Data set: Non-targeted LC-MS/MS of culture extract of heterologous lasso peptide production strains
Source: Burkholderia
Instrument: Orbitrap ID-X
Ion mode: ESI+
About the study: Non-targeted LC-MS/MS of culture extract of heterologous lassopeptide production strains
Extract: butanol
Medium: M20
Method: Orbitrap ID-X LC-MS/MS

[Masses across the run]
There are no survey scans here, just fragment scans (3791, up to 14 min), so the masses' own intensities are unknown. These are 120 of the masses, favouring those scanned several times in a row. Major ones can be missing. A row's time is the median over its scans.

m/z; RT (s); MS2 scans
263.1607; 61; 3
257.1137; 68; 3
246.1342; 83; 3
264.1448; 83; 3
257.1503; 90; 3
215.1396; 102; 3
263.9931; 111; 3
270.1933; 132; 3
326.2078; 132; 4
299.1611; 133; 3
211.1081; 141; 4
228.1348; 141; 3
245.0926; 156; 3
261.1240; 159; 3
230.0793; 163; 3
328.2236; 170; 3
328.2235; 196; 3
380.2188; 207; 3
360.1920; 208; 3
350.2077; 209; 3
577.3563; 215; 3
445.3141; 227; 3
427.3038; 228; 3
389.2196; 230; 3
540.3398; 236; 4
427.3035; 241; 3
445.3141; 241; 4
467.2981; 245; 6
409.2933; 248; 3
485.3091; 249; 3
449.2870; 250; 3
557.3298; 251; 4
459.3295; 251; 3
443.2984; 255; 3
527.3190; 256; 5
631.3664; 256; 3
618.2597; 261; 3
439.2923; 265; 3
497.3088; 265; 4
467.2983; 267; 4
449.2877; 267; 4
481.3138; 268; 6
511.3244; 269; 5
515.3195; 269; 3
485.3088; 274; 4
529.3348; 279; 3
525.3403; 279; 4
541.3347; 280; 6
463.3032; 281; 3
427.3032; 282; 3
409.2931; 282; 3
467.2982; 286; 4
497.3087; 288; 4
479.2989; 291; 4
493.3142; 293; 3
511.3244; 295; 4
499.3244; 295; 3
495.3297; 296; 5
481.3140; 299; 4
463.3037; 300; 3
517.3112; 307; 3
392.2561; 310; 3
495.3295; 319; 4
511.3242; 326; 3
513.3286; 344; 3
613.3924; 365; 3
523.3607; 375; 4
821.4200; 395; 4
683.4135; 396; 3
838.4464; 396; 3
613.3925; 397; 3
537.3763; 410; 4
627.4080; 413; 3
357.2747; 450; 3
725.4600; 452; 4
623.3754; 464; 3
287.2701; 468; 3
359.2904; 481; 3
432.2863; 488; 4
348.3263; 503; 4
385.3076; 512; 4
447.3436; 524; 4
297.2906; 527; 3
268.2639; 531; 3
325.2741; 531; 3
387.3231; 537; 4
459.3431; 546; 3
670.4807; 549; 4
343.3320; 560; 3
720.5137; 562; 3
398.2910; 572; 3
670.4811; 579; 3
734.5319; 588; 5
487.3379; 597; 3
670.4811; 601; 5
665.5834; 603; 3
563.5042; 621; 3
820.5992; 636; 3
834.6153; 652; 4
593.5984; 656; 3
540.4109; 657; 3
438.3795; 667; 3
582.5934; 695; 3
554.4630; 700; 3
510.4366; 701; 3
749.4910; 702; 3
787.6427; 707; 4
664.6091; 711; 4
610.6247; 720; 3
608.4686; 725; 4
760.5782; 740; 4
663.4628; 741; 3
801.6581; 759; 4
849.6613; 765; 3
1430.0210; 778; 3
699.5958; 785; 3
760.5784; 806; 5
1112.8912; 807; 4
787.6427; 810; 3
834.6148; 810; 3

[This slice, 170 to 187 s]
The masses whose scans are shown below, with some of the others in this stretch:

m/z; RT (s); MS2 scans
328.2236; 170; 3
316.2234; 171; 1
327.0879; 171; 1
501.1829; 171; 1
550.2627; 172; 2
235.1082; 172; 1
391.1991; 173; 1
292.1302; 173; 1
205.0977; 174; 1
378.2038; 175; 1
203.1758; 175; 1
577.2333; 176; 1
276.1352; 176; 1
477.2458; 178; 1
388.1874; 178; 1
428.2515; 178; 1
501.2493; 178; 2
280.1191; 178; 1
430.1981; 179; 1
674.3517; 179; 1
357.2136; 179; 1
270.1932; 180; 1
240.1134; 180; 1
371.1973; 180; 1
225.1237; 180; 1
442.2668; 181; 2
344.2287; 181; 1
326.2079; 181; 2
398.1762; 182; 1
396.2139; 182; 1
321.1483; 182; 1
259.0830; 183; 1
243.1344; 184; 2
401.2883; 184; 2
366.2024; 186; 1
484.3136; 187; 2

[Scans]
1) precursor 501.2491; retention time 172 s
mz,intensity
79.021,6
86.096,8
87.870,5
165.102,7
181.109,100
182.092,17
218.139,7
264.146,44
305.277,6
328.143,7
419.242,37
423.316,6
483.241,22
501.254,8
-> By mass alone: 165.102 C9H13N2O+, 86.096 C5H12N+. Formula: undetermined. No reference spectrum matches.

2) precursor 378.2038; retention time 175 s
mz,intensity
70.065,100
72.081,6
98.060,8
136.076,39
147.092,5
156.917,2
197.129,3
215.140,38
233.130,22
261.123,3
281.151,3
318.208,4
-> [M+H]+ of C19H27N3O5; a weak lead is Tyr-Pro-Val, CC(C)C(NC(=O)C1CCCN1C(=O)C(N)Cc1ccc(O)cc1)C(=O)O or something close to it. (p = 0.69). Likely class: Carboxylic acids and derivatives.
Fragment ions: 70.065 = C4H8N+; 72.081 = C4H10N+; 98.060 = C5H8NO+; 136.076 = C8H10NO+; 147.092 = C9H11N2+; 215.140 = C10H19N2O3+

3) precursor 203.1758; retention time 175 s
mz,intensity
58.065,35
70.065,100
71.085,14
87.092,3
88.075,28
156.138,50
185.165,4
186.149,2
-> Ion formula C10H23N2O2+; adduct and structure open. (p = 1.00).
Fragment ions: 58.065 = C3H8N+; 70.065 = C4H8N+; 71.085 = C5H11+; 88.075 = C4H10NO+; 156.138 = C9H18NO+ (CH5NO lost); 185.165 = C10H21N2O+ (H2O lost)

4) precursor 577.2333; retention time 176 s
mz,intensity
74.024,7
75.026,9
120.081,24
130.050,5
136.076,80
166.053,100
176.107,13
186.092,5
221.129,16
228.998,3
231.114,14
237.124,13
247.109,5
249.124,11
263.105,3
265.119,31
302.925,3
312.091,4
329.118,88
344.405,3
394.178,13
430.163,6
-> Ion C27H37N4O8S+, likely [M+H]+ of C27H36N4O8S; structure open. (p = 0.79). Likely class: Polypeptides.
Fragment ions: 74.024 = C2H4NO2+; 75.026 = C3H7S+; 120.081 = C8H10N+; 130.050 = C5H8NO3+; 136.076 = C8H10NO+; 166.053 = C5H12NO3S+; 176.107 = C11H14NO+; 221.129 = C12H17N2O2+; 237.124 = C12H17N2O3+; 249.124 = C13H17N2O3+; 265.119 = C13H17N2O4+; 329.118 = C14H21N2O5S+
Chance of each structure for C27H36N4O8S [M+H]+: CC(O)C(NC(=O)C(N)Cc1ccccc1)C(=O)NC(Cc1ccc(O)cc1)C(=O)NC(CCS(C)=O)C(=O)O (in silico), p=14%; not listed, p=86%

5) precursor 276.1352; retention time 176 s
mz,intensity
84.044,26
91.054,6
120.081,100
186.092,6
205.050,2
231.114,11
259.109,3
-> [M+H]+ of C14H17N3O3; a weak lead is Cyclo(S-Phe-S-Gln), NC(=O)CCC1NC(=O)C(Cc2ccccc2)NC1=O or something close to it. (p = 0.65). Likely class: Carboxylic acids and derivatives.
Fragment ions: 84.044 = C4H6NO+; 91.054 = C7H7+; 120.081 = C8H10N+; 186.092 = C12H12NO+ (C2H6N2O2 lost); 231.114 = C13H15N2O2+ (CH3NO lost)

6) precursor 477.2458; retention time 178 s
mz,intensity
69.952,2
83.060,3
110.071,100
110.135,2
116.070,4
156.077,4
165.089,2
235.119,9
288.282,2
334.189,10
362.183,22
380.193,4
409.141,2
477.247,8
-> Ion C22H33N6O6+, likely [M+H]+ of C22H32N6O6; structure open. (p = 0.95). Likely class: Polypeptides.
Fragment ions: 110.071 = C5H8N3+; 235.119 = C11H15N4O2+; 362.183 = C17H24N5O4+; 477.247 = C22H33N6O6+ precursor
Chance of each structure for C22H32N6O6 [M+H]+: CC(C)CC(NC(=O)C1CCC(=O)N1)C(=O)NC(Cc1cnc[nH]1)C(=O)N1CCCC1C(=O)O (in silico), p=9%; CCC(C)C(NC(=O)C1CCC(=O)N1)C(=O)NC(Cc1cnc[nH]1)C(=O)N1CCCC1C(=O)O (in silico), p=7%; not listed, p=84%

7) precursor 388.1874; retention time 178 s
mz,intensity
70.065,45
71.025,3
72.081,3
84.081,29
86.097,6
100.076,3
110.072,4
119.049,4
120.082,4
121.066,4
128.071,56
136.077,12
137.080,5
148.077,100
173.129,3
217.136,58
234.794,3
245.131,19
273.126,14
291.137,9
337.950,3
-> Best ion formula, uncertain: C20H26N3O5+. Another ion of the same compound would help confirm this.

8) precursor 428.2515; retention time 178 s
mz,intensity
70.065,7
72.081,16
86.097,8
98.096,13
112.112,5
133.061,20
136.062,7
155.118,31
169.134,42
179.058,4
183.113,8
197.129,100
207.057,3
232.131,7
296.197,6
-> Ion C19H34N5O6+, likely [M+H]+ of C19H33N5O6; structure open. (p = 0.78).
Fragment ions: 70.065 = C4H8N+; 72.081 = C4H10N+; 86.097 = C5H12N+; 98.096 = C6H12N+; 112.112 = C7H14N+; 133.061 = C4H9N2O3+; 136.062 = C5H6N5+; 155.118 = C8H15N2O+; 169.134 = C9H17N2O+; 183.113 = C9H15N2O2+; 197.129 = C10H17N2O2+; 296.197 = C15H26N3O3+

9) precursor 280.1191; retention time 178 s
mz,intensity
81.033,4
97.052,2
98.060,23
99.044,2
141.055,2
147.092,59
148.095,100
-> Best ion formula, uncertain: C14H18NO5+. Possibly formed in the source. Some main peaks are unassigned, so the spectrum may be mixed.

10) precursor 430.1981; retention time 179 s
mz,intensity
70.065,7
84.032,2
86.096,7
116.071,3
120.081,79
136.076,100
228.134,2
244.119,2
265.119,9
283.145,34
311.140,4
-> [M+H]+ of C22H27N3O6; a weak lead is Phe-Tyr-Thr, CC(O)C(NC(=O)C(Cc1ccc(O)cc1)NC(=O)C(N)Cc1ccccc1)C(=O)O or something close to it. (p = 0.52).
Fragment ions: 70.065 = C4H8N+; 86.096 = C5H12N+; 120.081 = C8H10N+; 136.076 = C8H10NO+; 265.119 = C13H17N2O4+; 283.145 = C17H19N2O2+
Chance of each structure for C22H27N3O6 [M+H]+: Phe-Tyr-Thr, CC(O)C(NC(=O)C(Cc1ccc(O)cc1)NC(=O)C(N)Cc1ccccc1)C(=O)O, p=14%; Tyr-Phe-Thr, CC(O)C(NC(=O)C(Cc1ccccc1)NC(=O)C(N)Cc1ccc(O)cc1)C(=O)O, p=4%; not listed, p=82%

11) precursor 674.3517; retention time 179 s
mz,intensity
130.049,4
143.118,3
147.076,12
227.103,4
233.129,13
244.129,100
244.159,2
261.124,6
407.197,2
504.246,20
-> [M+H]+ of C32H47N7O9; a weak lead is CC(N)C(=O)NC(C(=O)N1CCCC1C(=O)NC(Cc1ccc(O)cc1)C(=O)N1CCCC1C(=O)NC(CCC(N)=O)C(=O)O)C(C)C or something close to it. (p = 0.52).
Fragment ions: 147.076 = C5H11N2O3+; 227.103 = C10H15N2O4+; 233.129 = C13H17N2O2+; 244.129 = C10H18N3O4+; 261.124 = C14H17N2O3+; 504.246 = C24H34N5O7+

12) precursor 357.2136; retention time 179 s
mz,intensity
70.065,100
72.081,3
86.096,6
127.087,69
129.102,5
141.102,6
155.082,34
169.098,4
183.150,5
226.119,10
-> Ion C16H29N4O5+, likely [M+H]+ of C16H28N4O5; structure open. (p = 0.96). Likely class: Polypeptides.
Fragment ions: 70.065 = C4H8N+; 86.096 = C5H12N+; 127.087 = C6H11N2O+; 129.102 = C6H13N2O+; 141.102 = C7H13N2O+; 155.082 = C7H11N2O2+; 183.150 = C10H19N2O+; 226.119 = C10H16N3O3+
Chance of each structure for C16H28N4O5 [M+H]+: CC(C)CC(NC(=O)C(C)NC(=O)CNC(=O)C1CCCN1)C(=O)O (in silico), p=12%; CCC(C)C(NC(=O)C(C)NC(=O)CNC(=O)C1CCCN1)C(=O)O (in silico), p=6%; not listed, p=82%

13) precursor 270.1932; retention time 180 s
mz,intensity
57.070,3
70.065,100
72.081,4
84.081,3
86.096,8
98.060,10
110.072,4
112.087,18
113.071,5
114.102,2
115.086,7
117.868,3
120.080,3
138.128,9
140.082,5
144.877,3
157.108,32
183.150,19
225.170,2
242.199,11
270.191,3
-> [M+H]+ of C12H23N5O2; a weak lead is cyclo(L-Leu-Arg), CC(C)CC1NC(=O)C(CCCNC(=N)N)NC1=O or something close to it. (p = 0.51). Likely class: Carboxylic acids and derivatives.
Fragment ions: 70.065 = C4H8N+; 86.096 = C5H12N+; 98.060 = C5H8NO+; 110.072 = C5H8N3+; 112.087 = C5H10N3+; 113.071 = C5H9N2O+; 115.086 = C5H11N2O+; 138.128 = C9H16N+; 140.082 = C6H10N3O+; 157.108 = C6H13N4O+; 183.150 = C10H19N2O+ (C2H5N3O lost); 242.199 = C11H24N5O+ (CO lost); 270.191 = C12H24N5O2+ precursor
Chance of each structure for C12H23N5O2 [M+H]+: cyclo(L-Leu-Arg), CC(C)CC1NC(=O)C(CCCNC(=N)N)NC1=O, p=41%; CCC(C)C1NC(=O)C(CCCNC(=N)N)NC1=O (in silico), p=5%; not listed, p=54%

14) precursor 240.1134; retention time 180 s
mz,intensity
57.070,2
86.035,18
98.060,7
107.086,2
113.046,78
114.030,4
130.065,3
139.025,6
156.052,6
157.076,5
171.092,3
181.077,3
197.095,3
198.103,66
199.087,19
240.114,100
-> Ion C14H14N3O+, likely [M+H]+ of C14H13N3O; structure open. (p = 0.83).
Fragment ions: 98.060 = C5H8NO+; 130.065 = C9H8N+; 157.076 = C10H9N2+ (C4H5NO lost); 181.077 = C12H9N2+ (C2H5NO lost); 198.103 = C12H12N3+ (C2H2O lost); 199.087 = C12H11N2O+ (C2H3N lost); 240.114 = C14H14N3O+ precursor
Chance of each structure for C14H13N3O [M+H]+: N-(1-methyl-9H-pyrido[3,4-b]indol-7-yl)acetamide, CC(=O)Nc1ccc2c(c1)[nH]c1c(C)nccc12, p=6%; CC(=O)Nc1cnc(C)c2[nH]c3ccccc3c12 (in silico), p=5%; not listed, p=89%

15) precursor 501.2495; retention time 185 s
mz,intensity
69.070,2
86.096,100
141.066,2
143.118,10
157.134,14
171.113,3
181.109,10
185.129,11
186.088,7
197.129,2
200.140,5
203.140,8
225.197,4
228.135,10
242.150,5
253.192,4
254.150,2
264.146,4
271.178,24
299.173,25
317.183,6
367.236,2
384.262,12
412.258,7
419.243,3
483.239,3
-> By mass alone: 157.134 C8H17N2O+, 143.118 C7H15N2O+, 86.096 C5H12N+. Possible markers: 86.096 (leucine or isoleucine immonium). Tentative formulas, best first: C21H37N6O6S+ 0.10. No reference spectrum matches.

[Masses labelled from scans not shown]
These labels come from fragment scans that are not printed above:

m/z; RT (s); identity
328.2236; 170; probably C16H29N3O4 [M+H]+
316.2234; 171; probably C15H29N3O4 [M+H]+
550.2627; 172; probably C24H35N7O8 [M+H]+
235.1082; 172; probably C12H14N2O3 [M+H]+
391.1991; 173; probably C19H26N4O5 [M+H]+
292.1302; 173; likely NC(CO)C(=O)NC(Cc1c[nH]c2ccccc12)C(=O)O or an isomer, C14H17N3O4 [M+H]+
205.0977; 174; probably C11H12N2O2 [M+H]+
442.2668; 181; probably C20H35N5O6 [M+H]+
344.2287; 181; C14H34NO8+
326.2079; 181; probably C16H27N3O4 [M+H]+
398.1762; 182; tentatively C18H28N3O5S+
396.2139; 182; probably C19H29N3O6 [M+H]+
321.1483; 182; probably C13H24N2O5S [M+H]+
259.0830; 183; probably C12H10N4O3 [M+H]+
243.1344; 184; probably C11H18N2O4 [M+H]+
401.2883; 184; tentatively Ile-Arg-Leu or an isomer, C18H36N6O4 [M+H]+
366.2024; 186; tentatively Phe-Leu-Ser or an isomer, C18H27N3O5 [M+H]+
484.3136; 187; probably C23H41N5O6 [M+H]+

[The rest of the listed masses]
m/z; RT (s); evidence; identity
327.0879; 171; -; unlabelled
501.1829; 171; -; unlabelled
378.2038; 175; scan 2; tentatively Tyr-Pro-Val or an isomer, C19H27N3O5 [M+H]+
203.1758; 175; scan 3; C10H23N2O2+
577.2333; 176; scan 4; probably C27H36N4O8S [M+H]+
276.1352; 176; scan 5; tentatively Cyclo(S-Phe-S-Gln) or an isomer, C14H17N3O3 [M+H]+
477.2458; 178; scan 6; probably C22H32N6O6 [M+H]+
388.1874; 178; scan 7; tentatively C20H26N3O5+
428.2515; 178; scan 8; probably C19H33N5O6 [M+H]+
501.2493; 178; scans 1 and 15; unlabelled
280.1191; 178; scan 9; tentatively C14H18NO5+ (the spectrum may be mixed)
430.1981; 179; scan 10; tentatively Phe-Tyr-Thr or an isomer, C22H27N3O6 [M+H]+
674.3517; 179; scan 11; tentatively CC(N)C(=O)NC(C(=O)N1CCCC1C(=O)NC(Cc1ccc(O)cc1)C(=O)N1CCCC1C(=O)NC(CCC(N)=O)C(=O)O)C(C)C or an isomer, C32H47N7O9 [M+H]+
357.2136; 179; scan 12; probably C16H28N4O5 [M+H]+
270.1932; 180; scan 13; tentatively cyclo(L-Leu-Arg) or an isomer, C12H23N5O2 [M+H]+
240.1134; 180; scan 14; probably C14H13N3O [M+H]+
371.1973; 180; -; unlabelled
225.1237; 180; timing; probably [M+H-H2O]+ of the molecule that gives 243.1344 (C11H18N2O4)

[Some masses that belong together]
- At 184 s, 2 masses probably come from one molecule, C11H18N2O4: 243.1344 [M+H]+ and 225.1237 [M+H-H2O]+.